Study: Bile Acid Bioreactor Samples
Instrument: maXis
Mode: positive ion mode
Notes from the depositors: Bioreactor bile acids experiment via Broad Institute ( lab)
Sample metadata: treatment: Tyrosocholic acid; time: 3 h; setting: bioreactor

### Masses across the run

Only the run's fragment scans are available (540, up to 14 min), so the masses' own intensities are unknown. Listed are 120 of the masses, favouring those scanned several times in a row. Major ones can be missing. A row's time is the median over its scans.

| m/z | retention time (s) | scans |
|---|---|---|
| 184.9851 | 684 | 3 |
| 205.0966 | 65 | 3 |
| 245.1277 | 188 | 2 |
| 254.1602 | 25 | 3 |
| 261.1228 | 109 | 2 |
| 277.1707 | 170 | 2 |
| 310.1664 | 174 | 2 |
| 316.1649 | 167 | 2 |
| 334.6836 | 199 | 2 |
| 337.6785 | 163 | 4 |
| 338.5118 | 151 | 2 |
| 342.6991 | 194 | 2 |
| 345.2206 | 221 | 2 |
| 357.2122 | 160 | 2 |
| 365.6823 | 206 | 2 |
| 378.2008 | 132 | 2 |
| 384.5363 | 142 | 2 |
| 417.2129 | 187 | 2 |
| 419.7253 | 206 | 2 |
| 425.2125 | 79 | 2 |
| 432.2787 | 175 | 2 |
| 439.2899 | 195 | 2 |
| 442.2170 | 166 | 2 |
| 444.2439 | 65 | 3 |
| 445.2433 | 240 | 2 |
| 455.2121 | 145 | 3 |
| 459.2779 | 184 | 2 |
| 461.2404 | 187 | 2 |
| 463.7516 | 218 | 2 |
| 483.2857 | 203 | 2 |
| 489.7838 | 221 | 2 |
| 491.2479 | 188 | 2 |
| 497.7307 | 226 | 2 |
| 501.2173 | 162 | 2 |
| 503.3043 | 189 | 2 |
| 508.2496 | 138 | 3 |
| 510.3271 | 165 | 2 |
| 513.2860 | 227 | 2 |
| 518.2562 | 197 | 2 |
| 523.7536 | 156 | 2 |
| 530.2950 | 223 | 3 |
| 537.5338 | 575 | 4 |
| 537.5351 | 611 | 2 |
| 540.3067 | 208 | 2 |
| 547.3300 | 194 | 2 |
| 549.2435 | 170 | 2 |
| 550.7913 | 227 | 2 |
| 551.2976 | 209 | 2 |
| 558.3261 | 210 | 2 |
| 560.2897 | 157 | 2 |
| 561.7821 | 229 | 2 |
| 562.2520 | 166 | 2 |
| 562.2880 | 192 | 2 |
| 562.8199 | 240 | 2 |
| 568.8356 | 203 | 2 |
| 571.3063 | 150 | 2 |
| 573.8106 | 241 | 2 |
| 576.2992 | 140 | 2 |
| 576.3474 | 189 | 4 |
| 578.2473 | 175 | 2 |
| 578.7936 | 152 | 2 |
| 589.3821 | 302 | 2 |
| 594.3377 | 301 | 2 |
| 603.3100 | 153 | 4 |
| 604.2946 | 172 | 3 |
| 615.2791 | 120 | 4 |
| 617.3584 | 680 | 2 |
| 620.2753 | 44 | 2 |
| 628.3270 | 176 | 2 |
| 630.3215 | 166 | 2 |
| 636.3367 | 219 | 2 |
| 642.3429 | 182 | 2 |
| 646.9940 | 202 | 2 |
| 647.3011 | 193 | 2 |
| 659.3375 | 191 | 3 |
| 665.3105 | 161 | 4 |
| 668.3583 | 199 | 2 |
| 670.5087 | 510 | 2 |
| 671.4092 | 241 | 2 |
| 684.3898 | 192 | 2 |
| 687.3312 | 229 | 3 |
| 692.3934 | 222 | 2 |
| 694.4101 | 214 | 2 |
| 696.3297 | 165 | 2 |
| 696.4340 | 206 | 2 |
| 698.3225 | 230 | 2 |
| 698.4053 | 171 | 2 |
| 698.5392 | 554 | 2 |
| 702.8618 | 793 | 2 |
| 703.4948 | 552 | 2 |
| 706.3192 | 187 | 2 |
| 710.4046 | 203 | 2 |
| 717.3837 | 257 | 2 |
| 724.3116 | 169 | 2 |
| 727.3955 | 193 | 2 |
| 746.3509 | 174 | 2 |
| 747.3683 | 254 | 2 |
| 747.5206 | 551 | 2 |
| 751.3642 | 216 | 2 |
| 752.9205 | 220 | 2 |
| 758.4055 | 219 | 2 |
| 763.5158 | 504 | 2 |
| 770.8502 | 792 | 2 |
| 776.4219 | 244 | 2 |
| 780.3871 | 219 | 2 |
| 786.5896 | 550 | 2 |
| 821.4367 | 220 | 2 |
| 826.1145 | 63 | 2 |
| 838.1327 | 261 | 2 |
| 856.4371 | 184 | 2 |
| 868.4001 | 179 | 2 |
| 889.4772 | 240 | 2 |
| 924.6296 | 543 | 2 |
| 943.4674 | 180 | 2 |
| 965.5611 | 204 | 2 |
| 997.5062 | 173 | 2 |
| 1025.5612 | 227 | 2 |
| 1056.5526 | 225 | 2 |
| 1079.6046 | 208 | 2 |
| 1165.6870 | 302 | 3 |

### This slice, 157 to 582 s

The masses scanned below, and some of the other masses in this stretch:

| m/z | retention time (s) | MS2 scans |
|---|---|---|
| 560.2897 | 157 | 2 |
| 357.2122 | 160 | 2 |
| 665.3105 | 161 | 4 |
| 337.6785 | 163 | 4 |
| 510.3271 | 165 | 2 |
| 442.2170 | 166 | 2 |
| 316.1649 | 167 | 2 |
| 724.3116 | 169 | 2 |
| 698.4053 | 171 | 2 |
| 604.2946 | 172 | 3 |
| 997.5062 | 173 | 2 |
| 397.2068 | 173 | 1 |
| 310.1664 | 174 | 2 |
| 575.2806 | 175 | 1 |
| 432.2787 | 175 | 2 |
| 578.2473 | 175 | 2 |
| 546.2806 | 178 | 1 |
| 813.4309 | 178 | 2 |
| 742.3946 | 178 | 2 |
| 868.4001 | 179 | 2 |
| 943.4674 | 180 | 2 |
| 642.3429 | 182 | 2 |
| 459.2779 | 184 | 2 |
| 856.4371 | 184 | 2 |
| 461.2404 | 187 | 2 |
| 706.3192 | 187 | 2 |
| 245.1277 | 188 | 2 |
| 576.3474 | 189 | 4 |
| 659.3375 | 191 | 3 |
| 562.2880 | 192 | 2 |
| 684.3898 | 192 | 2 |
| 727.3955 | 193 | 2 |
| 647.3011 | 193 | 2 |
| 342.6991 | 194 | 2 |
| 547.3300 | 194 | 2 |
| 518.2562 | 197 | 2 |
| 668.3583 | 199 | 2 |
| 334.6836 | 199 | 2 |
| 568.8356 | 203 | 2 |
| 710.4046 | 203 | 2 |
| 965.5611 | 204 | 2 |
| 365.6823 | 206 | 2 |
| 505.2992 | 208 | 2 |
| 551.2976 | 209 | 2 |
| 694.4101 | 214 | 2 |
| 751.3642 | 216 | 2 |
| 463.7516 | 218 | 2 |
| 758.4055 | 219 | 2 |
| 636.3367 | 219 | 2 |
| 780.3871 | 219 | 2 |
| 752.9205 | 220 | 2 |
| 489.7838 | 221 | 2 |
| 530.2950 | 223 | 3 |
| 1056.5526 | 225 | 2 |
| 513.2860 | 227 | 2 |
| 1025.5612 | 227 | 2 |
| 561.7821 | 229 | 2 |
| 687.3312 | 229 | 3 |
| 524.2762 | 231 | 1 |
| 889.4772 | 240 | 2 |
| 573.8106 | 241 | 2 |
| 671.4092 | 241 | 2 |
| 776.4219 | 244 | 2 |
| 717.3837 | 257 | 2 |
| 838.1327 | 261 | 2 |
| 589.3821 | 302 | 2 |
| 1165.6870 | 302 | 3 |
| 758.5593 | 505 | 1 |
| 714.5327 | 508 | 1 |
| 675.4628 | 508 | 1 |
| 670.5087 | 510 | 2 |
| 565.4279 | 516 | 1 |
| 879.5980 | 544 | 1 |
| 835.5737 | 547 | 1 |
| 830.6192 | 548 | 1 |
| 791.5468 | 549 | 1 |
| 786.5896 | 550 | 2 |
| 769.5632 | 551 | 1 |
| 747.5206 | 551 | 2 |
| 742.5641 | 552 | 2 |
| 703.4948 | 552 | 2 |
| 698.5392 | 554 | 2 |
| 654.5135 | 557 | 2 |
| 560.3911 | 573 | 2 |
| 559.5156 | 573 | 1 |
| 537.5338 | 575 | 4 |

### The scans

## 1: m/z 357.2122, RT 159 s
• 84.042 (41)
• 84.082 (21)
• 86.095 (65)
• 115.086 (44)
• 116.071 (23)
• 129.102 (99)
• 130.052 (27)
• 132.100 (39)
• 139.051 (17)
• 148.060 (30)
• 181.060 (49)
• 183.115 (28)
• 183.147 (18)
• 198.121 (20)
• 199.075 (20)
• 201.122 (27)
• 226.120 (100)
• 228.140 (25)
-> Best ion formula, uncertain: C16H29N4O5+.
Peak assignments: m/z 84.082 C5H10N+; m/z 86.095 C5H12N+; m/z 115.086 C5H11N2O+; m/z 116.071 C5H10NO2+; m/z 129.102 C6H13N2O+; m/z 139.051 C6H7N2O2+; m/z 148.060 C5H10NO4+; m/z 181.060 C8H9N2O3+; m/z 183.147 C10H19N2O+; m/z 199.075 C13H11O2+; m/z 201.122 C9H17N2O3+; m/z 226.120 C10H16N3O3+; m/z 228.140 C15H18NO+

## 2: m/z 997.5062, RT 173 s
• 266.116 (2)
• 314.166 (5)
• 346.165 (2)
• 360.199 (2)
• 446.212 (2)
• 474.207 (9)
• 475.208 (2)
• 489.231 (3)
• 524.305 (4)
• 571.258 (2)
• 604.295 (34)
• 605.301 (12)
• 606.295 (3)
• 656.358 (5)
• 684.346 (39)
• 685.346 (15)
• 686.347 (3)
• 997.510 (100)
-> Best ion formula, uncertain: C46H69N12O13+.

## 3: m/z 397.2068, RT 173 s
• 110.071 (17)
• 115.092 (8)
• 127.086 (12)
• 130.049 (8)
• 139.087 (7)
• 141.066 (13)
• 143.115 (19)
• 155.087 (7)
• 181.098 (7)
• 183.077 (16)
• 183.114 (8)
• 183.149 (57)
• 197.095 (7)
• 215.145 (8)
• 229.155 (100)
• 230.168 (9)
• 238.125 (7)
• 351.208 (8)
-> C18H29N4O6+; most likely C18H28N4O6 as [M+H]+. No structure assigned. Class: Polypeptides. This scan alone may not settle the call.
Peak assignments: m/z 110.071 C5H8N3+; m/z 127.086 C6H11N2O+; m/z 130.049 C5H8NO3+; m/z 139.087 C7H11N2O+; m/z 141.066 C6H9N2O2+; m/z 155.087 C12H11+; m/z 181.098 C9H13N2O2+; m/z 183.077 C8H11N2O3+; m/z 183.114 C9H15N2O2+; m/z 183.149 C10H19N2O+; m/z 197.095 C14H13O+; m/z 215.145 C15H19O+; m/z 229.155 C11H21N2O3+; m/z 238.125 C16H16NO+
Possible structures for C18H28N4O6 [M+H]+ (probability): CCC(C)C(NC(=O)C1CCCN1C(=O)CNC(=O)C1CCC(=O)N1)C(=O)O (in silico) 0.11; CC(C)CC(NC(=O)C1CCCN1C(=O)CNC(=O)C1CCC(=O)N1)C(=O)O (in silico) 0.06; not listed 0.83

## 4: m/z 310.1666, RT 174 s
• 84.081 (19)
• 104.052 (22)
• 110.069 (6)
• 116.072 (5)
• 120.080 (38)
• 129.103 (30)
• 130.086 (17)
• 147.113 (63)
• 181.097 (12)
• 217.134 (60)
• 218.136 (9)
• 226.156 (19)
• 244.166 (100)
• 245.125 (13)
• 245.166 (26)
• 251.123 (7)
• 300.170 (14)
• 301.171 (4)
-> Fragments with one fitting formula: 116.072 C5H10NO2+, 84.081 C5H10N+. Possible markers: 84.081 (lysine or pipecolate immonium).

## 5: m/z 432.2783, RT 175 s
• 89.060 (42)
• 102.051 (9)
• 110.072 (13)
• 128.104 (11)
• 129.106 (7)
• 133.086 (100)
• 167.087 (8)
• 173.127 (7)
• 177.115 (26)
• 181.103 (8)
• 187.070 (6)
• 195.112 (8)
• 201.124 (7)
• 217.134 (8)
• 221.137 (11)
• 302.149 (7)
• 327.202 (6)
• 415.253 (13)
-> Best ion formula, uncertain: C18H42NO10+. This ion alone may not settle the call.
Peak assignments: m/z 89.060 C4H9O2+; m/z 133.086 C6H13O3+; m/z 181.103 C14H13+; m/z 221.137 C10H21O5+; m/z 327.202 C14H31O8+; m/z 415.253 C18H39O10+ (loss of NH3)

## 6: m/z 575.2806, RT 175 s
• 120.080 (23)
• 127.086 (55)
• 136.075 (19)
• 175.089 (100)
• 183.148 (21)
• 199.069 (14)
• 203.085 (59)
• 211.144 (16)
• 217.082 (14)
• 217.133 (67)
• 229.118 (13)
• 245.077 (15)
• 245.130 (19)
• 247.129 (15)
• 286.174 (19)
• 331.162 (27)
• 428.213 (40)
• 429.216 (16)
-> C27H39N6O8+; most likely C27H38N6O8 as [M+H]+. No structure assigned.
Peak assignments: m/z 120.080 C8H10N+; m/z 127.086 C6H11N2O+; m/z 136.075 C8H10NO+; m/z 183.148 C10H19N2O+; m/z 203.085 C16H11+; m/z 211.144 C11H19N2O2+; m/z 217.133 C13H17N2O+
Possible structures for C27H38N6O8 [M+H]+ (probability): CC(NC(=O)CNC(=O)C1CCCN1C(=O)C1CCCN1C(=O)C(N)Cc1ccccc1)C(=O)NC(CO)C(=O)O (in silico) 0.14; NC(=O)CCC(NC(=O)C1CCCN1C(=O)C1CCCN1C(=O)C(N)Cc1ccccc1)C(=O)NC(CO)C(=O)O 0.07; not listed 0.79

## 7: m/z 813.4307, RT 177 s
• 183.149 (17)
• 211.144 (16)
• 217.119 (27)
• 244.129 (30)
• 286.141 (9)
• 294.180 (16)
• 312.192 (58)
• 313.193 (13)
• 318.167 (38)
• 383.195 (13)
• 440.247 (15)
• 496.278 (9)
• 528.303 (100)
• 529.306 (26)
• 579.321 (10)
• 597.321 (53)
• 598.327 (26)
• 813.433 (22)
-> C36H61N8O13+; most likely C36H60N8O13 as [M+H]+. No structure assigned.
Peak assignments: m/z 183.149 C10H19N2O+; m/z 211.144 C11H19N2O2+; m/z 813.433 C36H61N8O13+ precursor

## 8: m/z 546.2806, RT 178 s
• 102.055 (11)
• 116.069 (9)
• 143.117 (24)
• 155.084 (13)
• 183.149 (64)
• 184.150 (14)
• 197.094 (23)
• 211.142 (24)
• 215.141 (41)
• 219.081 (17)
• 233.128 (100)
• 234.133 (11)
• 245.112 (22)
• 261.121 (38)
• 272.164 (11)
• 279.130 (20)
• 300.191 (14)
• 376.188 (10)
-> Fragments with one fitting formula: 116.069 C5H10NO2+, 102.055 C4H8NO2+.

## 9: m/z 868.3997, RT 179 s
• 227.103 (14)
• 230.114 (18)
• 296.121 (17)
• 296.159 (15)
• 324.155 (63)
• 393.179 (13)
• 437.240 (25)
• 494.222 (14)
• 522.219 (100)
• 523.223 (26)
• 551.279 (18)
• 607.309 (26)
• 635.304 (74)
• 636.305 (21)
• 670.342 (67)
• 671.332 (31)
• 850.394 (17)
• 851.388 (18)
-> Best ion formula, uncertain: C37H58N9O15+.
Peak assignments: m/z 850.394 C37H56N9O14+ (loss of H2O)

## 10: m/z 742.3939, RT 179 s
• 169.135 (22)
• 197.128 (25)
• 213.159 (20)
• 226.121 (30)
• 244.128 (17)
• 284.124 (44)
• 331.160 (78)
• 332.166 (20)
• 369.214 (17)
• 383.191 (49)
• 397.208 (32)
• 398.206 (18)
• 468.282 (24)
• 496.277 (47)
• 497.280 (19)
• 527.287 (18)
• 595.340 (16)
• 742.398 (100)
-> [M+H]+ of C33H55N7O12; a weak lead is CCC(C)C(NC(=O)C(CCC(=O)O)NC(=O)CNC(=O)C1CCCN1C(=O)C(N)C(C)C)C(=O)NC(C(=O)NC(CCC(=O)O)C(=O)O)C(C)C or something close to it.
Peak assignments: m/z 169.135 C9H17N2O+; m/z 197.128 C10H17N2O2+; m/z 213.159 C11H21N2O2+; m/z 742.398 C33H56N7O12+ precursor
Possible structures for C33H55N7O12 [M+H]+ (probability): CCC(C)C(NC(=O)C(CCC(=O)O)NC(=O)CNC(=O)C1CCCN1C(=O)C(N)C(C)C)C(=O)NC(C(=O)NC(CCC(=O)O)C(=O)O)C(C)C 0.29; not listed 0.71

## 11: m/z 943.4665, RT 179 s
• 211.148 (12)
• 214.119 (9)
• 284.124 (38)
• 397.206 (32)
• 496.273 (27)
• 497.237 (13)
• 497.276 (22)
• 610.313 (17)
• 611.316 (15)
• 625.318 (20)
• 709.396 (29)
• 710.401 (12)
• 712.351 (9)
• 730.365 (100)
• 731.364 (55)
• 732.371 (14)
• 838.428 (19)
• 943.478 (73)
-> Best ion formula, uncertain: C40H72N8NaO12S2+. This ion alone may not settle the call.

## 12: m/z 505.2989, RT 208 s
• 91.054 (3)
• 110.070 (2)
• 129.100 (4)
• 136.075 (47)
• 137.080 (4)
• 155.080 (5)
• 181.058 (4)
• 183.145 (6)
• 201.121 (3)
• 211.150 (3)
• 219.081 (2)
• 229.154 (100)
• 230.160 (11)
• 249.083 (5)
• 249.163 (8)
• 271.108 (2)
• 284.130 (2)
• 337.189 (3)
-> [M+H]+ of C26H40N4O6; a weak lead is CCC(C)C(NC(=O)C1CCCN1C(=O)C(NC(=O)C(N)Cc1ccc(O)cc1)C(C)CC)C(=O)O or something close to it.
Peak assignments: m/z 129.100 C6H13N2O+; m/z 136.075 C8H10NO+; m/z 155.080 C7H11N2O2+; m/z 229.154 C11H21N2O3+; m/z 249.083 C7H13N4O6+; m/z 249.163 C19H21+
Possible structures for C26H40N4O6 [M+H]+ (probability): CCC(C)C(NC(=O)C1CCCN1C(=O)C(NC(=O)C(N)Cc1ccc(O)cc1)C(C)CC)C(=O)O 0.38; CCC(C)C(NC(=O)C1CCCN1C(=O)C(CC(C)C)NC(=O)C(N)Cc1ccc(O)cc1)C(=O)O (in silico) 0.03; CCC(C)C(NC(=O)C(N)Cc1ccc(O)cc1)C(=O)N1CCCC1C(=O)NC(CC(C)C)C(=O)O (in silico) 0.03; not listed 0.56

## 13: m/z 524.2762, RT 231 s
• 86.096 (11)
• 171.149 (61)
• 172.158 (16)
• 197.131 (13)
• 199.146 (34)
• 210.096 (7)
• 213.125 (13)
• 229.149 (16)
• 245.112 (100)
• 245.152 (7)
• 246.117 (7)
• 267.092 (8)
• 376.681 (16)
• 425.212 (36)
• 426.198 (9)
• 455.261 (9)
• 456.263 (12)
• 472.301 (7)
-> Fragments with one fitting formula: 86.096 C5H12N+.

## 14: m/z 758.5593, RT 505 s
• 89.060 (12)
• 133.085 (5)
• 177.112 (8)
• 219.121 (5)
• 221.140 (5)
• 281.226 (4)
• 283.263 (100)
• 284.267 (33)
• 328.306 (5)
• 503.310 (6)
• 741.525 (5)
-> [M+NH4]+ of C38H76O13; a weak lead is CCCCCCCCCCCCCCCC(=O)OCCOCCOCCOCCOCCOCCOCCOCCOCCOCCOCCO or something close to it. This scan alone may not settle the call.
Peak assignments: m/z 89.060 C4H9O2+; m/z 133.085 C6H13O3+; m/z 177.112 C8H17O4+; m/z 219.121 C10H19O5+; m/z 283.263 C18H35O2+; m/z 503.310 C22H47O12+

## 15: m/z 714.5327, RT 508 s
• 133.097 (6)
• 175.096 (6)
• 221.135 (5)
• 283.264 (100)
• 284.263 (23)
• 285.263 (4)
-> [M+NH4]+ of C36H72O12; a weak lead is CCCCCCCCCCCCCCCC(=O)OCCOCCOCCOCCOCCOCCOCCOCCOCCOCCO or something close to it. Class: Fatty Acyls. This scan alone may not settle the call.
Peak assignments: m/z 175.096 C8H15O4+; m/z 283.264 C18H35O2+

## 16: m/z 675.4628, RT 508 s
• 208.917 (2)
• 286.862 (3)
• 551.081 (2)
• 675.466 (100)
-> The ion is C34H68NaO11+. This ion alone may not settle the call.

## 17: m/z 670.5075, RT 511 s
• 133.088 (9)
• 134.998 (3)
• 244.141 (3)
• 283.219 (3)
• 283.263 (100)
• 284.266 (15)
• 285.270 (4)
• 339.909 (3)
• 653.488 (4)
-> [M+NH4]+ of C34H68O11; probably CCCCCCCCCCCCCCCC(=O)OCCOCCOCCOCCOCCOCCOCCOCCOCCO or a near isomer. Class: Fatty Acyls.
Peak assignments: m/z 133.088 C6H13O3+; m/z 283.263 C18H35O2+

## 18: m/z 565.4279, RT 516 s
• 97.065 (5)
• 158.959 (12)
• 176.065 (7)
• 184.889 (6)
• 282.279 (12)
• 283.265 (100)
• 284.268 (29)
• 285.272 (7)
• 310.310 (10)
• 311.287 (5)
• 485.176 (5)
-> [M+H]+ of C30H60O9; probably CCCCCCCCCCCCCCCC(=O)OCCOCCOCCOCCOCCOCCOCCO or a near isomer.
Peak assignments: m/z 97.065 C6H9O+; m/z 283.265 C18H35O2+

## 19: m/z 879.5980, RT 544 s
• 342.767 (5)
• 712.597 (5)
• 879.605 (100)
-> Best ion formula, uncertain: C44H88NaO15+. This ion alone may not settle the call.

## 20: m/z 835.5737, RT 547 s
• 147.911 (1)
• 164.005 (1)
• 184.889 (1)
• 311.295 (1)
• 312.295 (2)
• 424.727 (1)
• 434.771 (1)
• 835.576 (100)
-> The ion is C42H84NaO14+. This ion alone may not settle the call.

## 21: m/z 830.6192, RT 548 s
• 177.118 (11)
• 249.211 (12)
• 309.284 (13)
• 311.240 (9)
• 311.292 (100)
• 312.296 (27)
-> [M+NH4]+ of C42H84O14; a weak lead is CCCCCCCCCCCCCCCCCC(=O)OCCOCCOCCOCCOCCOCCOCCOCCOCCOCCOCCOCCO or something close to it.
Peak assignments: m/z 311.240 C22H31O+; m/z 311.292 C20H39O2+

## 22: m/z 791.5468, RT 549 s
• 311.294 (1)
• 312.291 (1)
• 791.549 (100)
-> C40H80NaO13+; most likely C40H80O13 as [M+Na]+. No structure assigned. This ion alone may not settle the call.
Peak assignments: m/z 311.294 C20H39O2+; m/z 791.549 C40H80NaO13+ precursor

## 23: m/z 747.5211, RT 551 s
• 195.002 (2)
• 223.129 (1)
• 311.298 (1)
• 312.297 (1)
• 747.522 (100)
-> The ion is C38H76NaO12+. This ion alone may not settle the call.

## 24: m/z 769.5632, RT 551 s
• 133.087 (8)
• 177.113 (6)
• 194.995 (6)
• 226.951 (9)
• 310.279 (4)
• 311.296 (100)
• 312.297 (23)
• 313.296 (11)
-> Comes out with scan 22, and together they fit one molecule, C40H80O13, as [M+Na]+ there and [M+H]+ here. The ion is then C40H81O13+.
Peak assignments: m/z 133.087 C6H13O3+; m/z 177.113 C8H17O4+; m/z 311.296 C20H39O2+

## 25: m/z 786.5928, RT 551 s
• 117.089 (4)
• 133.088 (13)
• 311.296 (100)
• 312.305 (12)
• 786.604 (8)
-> Appears at about the same time as scan 22, and the two masses fit one molecule, C40H80O13, as [M+Na]+ there and [M+NH4]+ here. [M+NH4]+ of C40H80O13; a weak lead is CCCCCCCCCCCCCCCCCC(=O)OCCOCCOCCOCCOCCOCCOCCOCCOCCOCCOCCO or something close to it.
Peak assignments: m/z 117.089 C6H13O2+; m/z 311.296 C20H39O2+

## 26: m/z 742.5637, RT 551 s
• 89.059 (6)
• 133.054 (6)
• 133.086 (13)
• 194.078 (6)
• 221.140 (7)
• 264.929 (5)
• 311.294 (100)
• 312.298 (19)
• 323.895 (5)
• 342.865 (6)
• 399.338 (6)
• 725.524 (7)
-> [M+NH4]+ of C38H76O12; a weak lead is CCCCCCCCCCCCCCCCCC(=O)OCCOCCOCCOCCOCCOCCOCCOCCOCCOCCO or something close to it. Class: Fatty Acyls.
Peak assignments: m/z 89.059 C4H9O2+; m/z 133.086 C6H13O3+; m/z 221.140 C10H21O5+; m/z 311.294 C20H39O2+

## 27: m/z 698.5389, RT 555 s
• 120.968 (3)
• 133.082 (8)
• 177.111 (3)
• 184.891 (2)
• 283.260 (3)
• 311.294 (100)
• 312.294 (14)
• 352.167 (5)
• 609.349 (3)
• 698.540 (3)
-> [M+NH4]+ of C36H72O11; a weak lead is CCCCCCCCCCCCCCCCCC(=O)OCCOCCOCCOCCOCCOCCOCCOCCOCCO or something close to it. Class: Fatty Acyls.
Peak assignments: m/z 311.294 C20H39O2+; m/z 698.540 C36H76NO11+ precursor

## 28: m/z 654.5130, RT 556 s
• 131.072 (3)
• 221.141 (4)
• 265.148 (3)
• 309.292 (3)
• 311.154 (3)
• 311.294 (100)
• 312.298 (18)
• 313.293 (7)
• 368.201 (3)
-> [M+NH4]+ of C34H68O10; probably CCCCCCCCCCCCCCCCCC(=O)OCCOCCOCCOCCOCCOCCOCCOCCO or a near isomer. Class: Fatty Acyls.
Peak assignments: m/z 311.294 C20H39O2+

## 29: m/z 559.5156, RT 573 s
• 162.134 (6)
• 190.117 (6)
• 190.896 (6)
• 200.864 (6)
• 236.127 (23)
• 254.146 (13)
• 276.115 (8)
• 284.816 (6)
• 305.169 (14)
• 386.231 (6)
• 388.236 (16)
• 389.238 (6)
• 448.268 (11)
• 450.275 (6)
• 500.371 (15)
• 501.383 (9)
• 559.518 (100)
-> Best ion formula, uncertain: C34H68N2NaO2+. This ion alone may not settle the call.

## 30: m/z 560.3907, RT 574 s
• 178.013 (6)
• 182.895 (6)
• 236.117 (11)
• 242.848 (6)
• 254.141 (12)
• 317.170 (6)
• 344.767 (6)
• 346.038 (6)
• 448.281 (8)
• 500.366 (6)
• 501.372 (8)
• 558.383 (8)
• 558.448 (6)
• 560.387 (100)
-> C31H55NNaO6+; most likely C31H55NO6 as [M+Na]+. No structure assigned. This scan alone may not settle the call.
Peak assignments: m/z 254.141 C13H20NO4+; m/z 317.170 C17H26NaO4+; m/z 500.366 C29H51NNaO4+ (loss of C2H4O2); m/z 560.387 C31H55NNaO6+ precursor

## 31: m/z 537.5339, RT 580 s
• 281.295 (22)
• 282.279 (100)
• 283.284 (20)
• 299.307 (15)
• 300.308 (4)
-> [M+H]+ of C34H68N2O2; a weak lead is N-[2-(hexadecanoylamino)ethyl]hexadecanamide, CCCCCCCCCCCCCCCC(=O)NCCNC(=O)CCCCCCCCCCCCCCC or something close to it. Class: Fatty Acyls.
Peak assignments: m/z 281.295 C18H37N2+; m/z 282.279 C18H36NO+; m/z 299.307 C18H39N2O+

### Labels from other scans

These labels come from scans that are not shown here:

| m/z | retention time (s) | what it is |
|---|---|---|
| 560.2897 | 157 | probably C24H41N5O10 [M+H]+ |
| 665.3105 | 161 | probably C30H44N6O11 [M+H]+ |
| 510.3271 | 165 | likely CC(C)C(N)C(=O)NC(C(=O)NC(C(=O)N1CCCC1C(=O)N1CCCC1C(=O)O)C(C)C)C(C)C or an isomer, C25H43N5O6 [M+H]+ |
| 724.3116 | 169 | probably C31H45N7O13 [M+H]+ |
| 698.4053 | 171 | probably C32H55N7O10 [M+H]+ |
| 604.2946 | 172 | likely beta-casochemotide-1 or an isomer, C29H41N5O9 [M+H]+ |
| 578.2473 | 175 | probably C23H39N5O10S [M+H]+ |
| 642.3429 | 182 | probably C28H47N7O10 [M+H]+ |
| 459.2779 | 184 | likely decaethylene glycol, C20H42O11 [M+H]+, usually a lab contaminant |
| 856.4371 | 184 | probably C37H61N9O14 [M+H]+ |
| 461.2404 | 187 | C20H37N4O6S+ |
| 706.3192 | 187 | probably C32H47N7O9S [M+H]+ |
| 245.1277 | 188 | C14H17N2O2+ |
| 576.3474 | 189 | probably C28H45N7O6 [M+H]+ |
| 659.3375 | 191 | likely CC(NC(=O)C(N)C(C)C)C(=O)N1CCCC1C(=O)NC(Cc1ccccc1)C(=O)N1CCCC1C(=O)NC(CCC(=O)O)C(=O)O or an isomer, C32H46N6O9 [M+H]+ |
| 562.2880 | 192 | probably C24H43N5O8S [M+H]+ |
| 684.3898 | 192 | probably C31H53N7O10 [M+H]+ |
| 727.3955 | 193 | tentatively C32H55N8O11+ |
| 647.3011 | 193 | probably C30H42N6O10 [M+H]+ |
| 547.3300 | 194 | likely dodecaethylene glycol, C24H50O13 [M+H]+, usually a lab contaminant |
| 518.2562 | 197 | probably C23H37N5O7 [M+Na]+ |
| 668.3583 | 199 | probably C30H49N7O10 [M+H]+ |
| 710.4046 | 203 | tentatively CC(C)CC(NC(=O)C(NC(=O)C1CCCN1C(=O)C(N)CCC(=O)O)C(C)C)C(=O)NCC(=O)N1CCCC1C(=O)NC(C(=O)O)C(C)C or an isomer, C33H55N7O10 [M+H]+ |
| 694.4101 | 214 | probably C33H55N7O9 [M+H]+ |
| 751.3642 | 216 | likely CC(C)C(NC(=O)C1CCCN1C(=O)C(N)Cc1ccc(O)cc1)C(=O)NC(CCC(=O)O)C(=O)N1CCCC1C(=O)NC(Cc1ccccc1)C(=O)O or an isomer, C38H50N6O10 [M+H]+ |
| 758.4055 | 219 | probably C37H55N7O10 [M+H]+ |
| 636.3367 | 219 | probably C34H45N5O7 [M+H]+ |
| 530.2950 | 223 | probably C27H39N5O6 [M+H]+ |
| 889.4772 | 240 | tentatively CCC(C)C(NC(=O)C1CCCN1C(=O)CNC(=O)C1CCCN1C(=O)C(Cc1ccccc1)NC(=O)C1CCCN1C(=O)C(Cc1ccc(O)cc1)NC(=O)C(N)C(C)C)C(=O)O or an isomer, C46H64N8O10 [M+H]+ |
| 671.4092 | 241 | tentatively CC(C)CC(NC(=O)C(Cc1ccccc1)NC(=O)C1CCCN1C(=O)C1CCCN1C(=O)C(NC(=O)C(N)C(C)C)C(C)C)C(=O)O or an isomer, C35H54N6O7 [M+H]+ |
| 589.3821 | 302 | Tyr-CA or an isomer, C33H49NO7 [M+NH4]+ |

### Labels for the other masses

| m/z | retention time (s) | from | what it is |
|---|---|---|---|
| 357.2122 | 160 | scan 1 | tentatively C16H29N4O5+ |
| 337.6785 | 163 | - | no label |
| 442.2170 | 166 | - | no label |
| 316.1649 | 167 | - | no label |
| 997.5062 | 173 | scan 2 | tentatively C46H69N12O13+ |
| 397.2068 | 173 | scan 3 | probably C18H28N4O6 [M+H]+ |
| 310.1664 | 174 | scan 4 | no label |
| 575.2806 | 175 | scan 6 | probably C27H38N6O8 [M+H]+ |
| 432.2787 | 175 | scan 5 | tentatively C18H42NO10+ |
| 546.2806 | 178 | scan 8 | no label |
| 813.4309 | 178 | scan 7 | probably C36H60N8O13 [M+H]+ |
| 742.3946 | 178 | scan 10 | tentatively CCC(C)C(NC(=O)C(CCC(=O)O)NC(=O)CNC(=O)C1CCCN1C(=O)C(N)C(C)C)C(=O)NC(C(=O)NC(CCC(=O)O)C(=O)O)C(C)C or an isomer, C33H55N7O12 [M+H]+ |
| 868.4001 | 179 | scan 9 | tentatively C37H58N9O15+ |
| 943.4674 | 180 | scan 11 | tentatively C40H72N8NaO12S2+ |
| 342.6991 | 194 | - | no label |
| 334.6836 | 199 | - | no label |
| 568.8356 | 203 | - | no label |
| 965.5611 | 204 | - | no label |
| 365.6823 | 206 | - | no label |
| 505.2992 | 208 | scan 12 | tentatively CCC(C)C(NC(=O)C1CCCN1C(=O)C(NC(=O)C(N)Cc1ccc(O)cc1)C(C)CC)C(=O)O or an isomer, C26H40N4O6 [M+H]+ |
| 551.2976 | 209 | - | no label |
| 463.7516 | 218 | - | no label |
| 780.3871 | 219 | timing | probably [M+Na]+ of the molecule that gives 758.4055 (C37H55N7O10) |
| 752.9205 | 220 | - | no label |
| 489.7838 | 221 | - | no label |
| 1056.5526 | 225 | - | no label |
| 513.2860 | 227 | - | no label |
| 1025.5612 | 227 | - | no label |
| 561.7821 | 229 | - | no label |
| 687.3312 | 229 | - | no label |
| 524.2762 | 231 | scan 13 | no label |
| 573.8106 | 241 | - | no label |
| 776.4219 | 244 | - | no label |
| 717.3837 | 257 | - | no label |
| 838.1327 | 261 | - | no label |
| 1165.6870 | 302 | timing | probably [2M+Na]+ of the molecule that gives 589.3821 (Tyr-CA or an isomer) |
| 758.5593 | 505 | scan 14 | tentatively CCCCCCCCCCCCCCCC(=O)OCCOCCOCCOCCOCCOCCOCCOCCOCCOCCOCCO or an isomer, C38H76O13 [M+NH4]+, usually a lab contaminant |
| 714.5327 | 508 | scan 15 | tentatively CCCCCCCCCCCCCCCC(=O)OCCOCCOCCOCCOCCOCCOCCOCCOCCOCCO or an isomer, C36H72O12 [M+NH4]+, usually a lab contaminant |
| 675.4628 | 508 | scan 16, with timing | probably [M+Na]+ of the molecule that gives 670.5087 (C34H68O11), usually a lab contaminant |
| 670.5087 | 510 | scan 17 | likely CCCCCCCCCCCCCCCC(=O)OCCOCCOCCOCCOCCOCCOCCOCCOCCO or an isomer, C34H68O11 [M+NH4]+, usually a lab contaminant |
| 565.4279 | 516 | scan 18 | likely CCCCCCCCCCCCCCCC(=O)OCCOCCOCCOCCOCCOCCOCCO or an isomer, C30H60O9 [M+H]+, usually a lab contaminant |
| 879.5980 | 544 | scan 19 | tentatively C44H88NaO15+ |
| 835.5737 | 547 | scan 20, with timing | probably [M+Na]+ of the molecule that gives 830.6192 (C42H84O14), usually a lab contaminant |
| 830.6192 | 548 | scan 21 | tentatively CCCCCCCCCCCCCCCCCC(=O)OCCOCCOCCOCCOCCOCCOCCOCCOCCOCCOCCOCCO or an isomer, C42H84O14 [M+NH4]+, usually a lab contaminant |
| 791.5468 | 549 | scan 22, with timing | probably [M+Na]+ of the molecule that gives 786.5896 (C40H80O13), usually a lab contaminant |
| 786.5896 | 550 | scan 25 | tentatively CCCCCCCCCCCCCCCCCC(=O)OCCOCCOCCOCCOCCOCCOCCOCCOCCOCCOCCO or an isomer, C40H80O13 [M+NH4]+, usually a lab contaminant |
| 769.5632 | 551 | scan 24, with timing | probably [M+H]+ of the molecule that gives 786.5896 (C40H80O13), usually a lab contaminant |
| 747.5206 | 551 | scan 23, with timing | probably [M+Na]+ of the molecule that gives 742.5641 (C38H76O12), usually a lab contaminant |
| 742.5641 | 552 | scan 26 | tentatively CCCCCCCCCCCCCCCCCC(=O)OCCOCCOCCOCCOCCOCCOCCOCCOCCOCCO or an isomer, C38H76O12 [M+NH4]+, usually a lab contaminant |
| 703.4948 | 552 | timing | probably [M+Na]+ of the molecule that gives 698.5392 (C36H72O11), usually a lab contaminant |
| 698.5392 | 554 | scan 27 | tentatively CCCCCCCCCCCCCCCCCC(=O)OCCOCCOCCOCCOCCOCCOCCOCCOCCO or an isomer, C36H72O11 [M+NH4]+, usually a lab contaminant |
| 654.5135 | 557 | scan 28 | likely CCCCCCCCCCCCCCCCCC(=O)OCCOCCOCCOCCOCCOCCOCCOCCO or an isomer, C34H68O10 [M+NH4]+, usually a lab contaminant |
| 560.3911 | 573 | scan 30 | probably C31H55NO6 [M+Na]+ |
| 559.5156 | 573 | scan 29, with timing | probably [M+Na]+ of the molecule that gives 537.5338 (tentatively N-[2-(hexadecanoylamino)ethyl]hexadecanamide or an isomer), usually a lab contaminant |
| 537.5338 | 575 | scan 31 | tentatively N-[2-(hexadecanoylamino)ethyl]hexadecanamide or an isomer, C34H68N2O2 [M+H]+, usually a lab contaminant |

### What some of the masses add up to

- At 219 s, 2 masses probably come from one molecule, C37H55N7O10: 758.4055 [M+H]+ and 780.3871 [M+Na]+.
- At 302 s, 2 masses probably come from one molecule, Tyr-CA or an isomer (C33H49NO7): 589.3821 [M+NH4]+ and 1165.6870 [2M+Na]+.
- At 510 s, 2 masses probably come from one molecule, likely CCCCCCCCCCCCCCCC(=O)OCCOCCOCCOCCOCCOCCOCCOCCOCCO or an isomer (C34H68O11), usually a lab contaminant: 670.5087 [M+NH4]+ and 675.4628 [M+Na]+.
- At 548 s, 2 masses probably come from one molecule, tentatively CCCCCCCCCCCCCCCCCC(=O)OCCOCCOCCOCCOCCOCCOCCOCCOCCOCCOCCOCCO or an isomer (C42H84O14), usually a lab contaminant: 830.6192 [M+NH4]+ and 835.5737 [M+Na]+.
- At 550 s, 3 masses probably come from one molecule, tentatively CCCCCCCCCCCCCCCCCC(=O)OCCOCCOCCOCCOCCOCCOCCOCCOCCOCCOCCO or an isomer (C40H80O13), usually a lab contaminant: 786.5896 [M+NH4]+, 769.5632 [M+H]+ and 791.5468 [M+Na]+.
- At 552 s, 2 masses probably come from one molecule, tentatively CCCCCCCCCCCCCCCCCC(=O)OCCOCCOCCOCCOCCOCCOCCOCCOCCOCCO or an isomer (C38H76O12), usually a lab contaminant: 742.5641 [M+NH4]+ and 747.5206 [M+Na]+.
- At 554 s, 2 masses probably come from one molecule, tentatively CCCCCCCCCCCCCCCCCC(=O)OCCOCCOCCOCCOCCOCCOCCOCCOCCO or an isomer (C36H72O11), usually a lab contaminant: 698.5392 [M+NH4]+ and 703.4948 [M+Na]+.
- At 575 s, 2 masses probably come from one molecule, tentatively N-[2-(hexadecanoylamino)ethyl]hexadecanamide or an isomer (C34H68N2O2), usually a lab contaminant: 537.5338 [M+H]+ and 559.5156 [M+Na]+.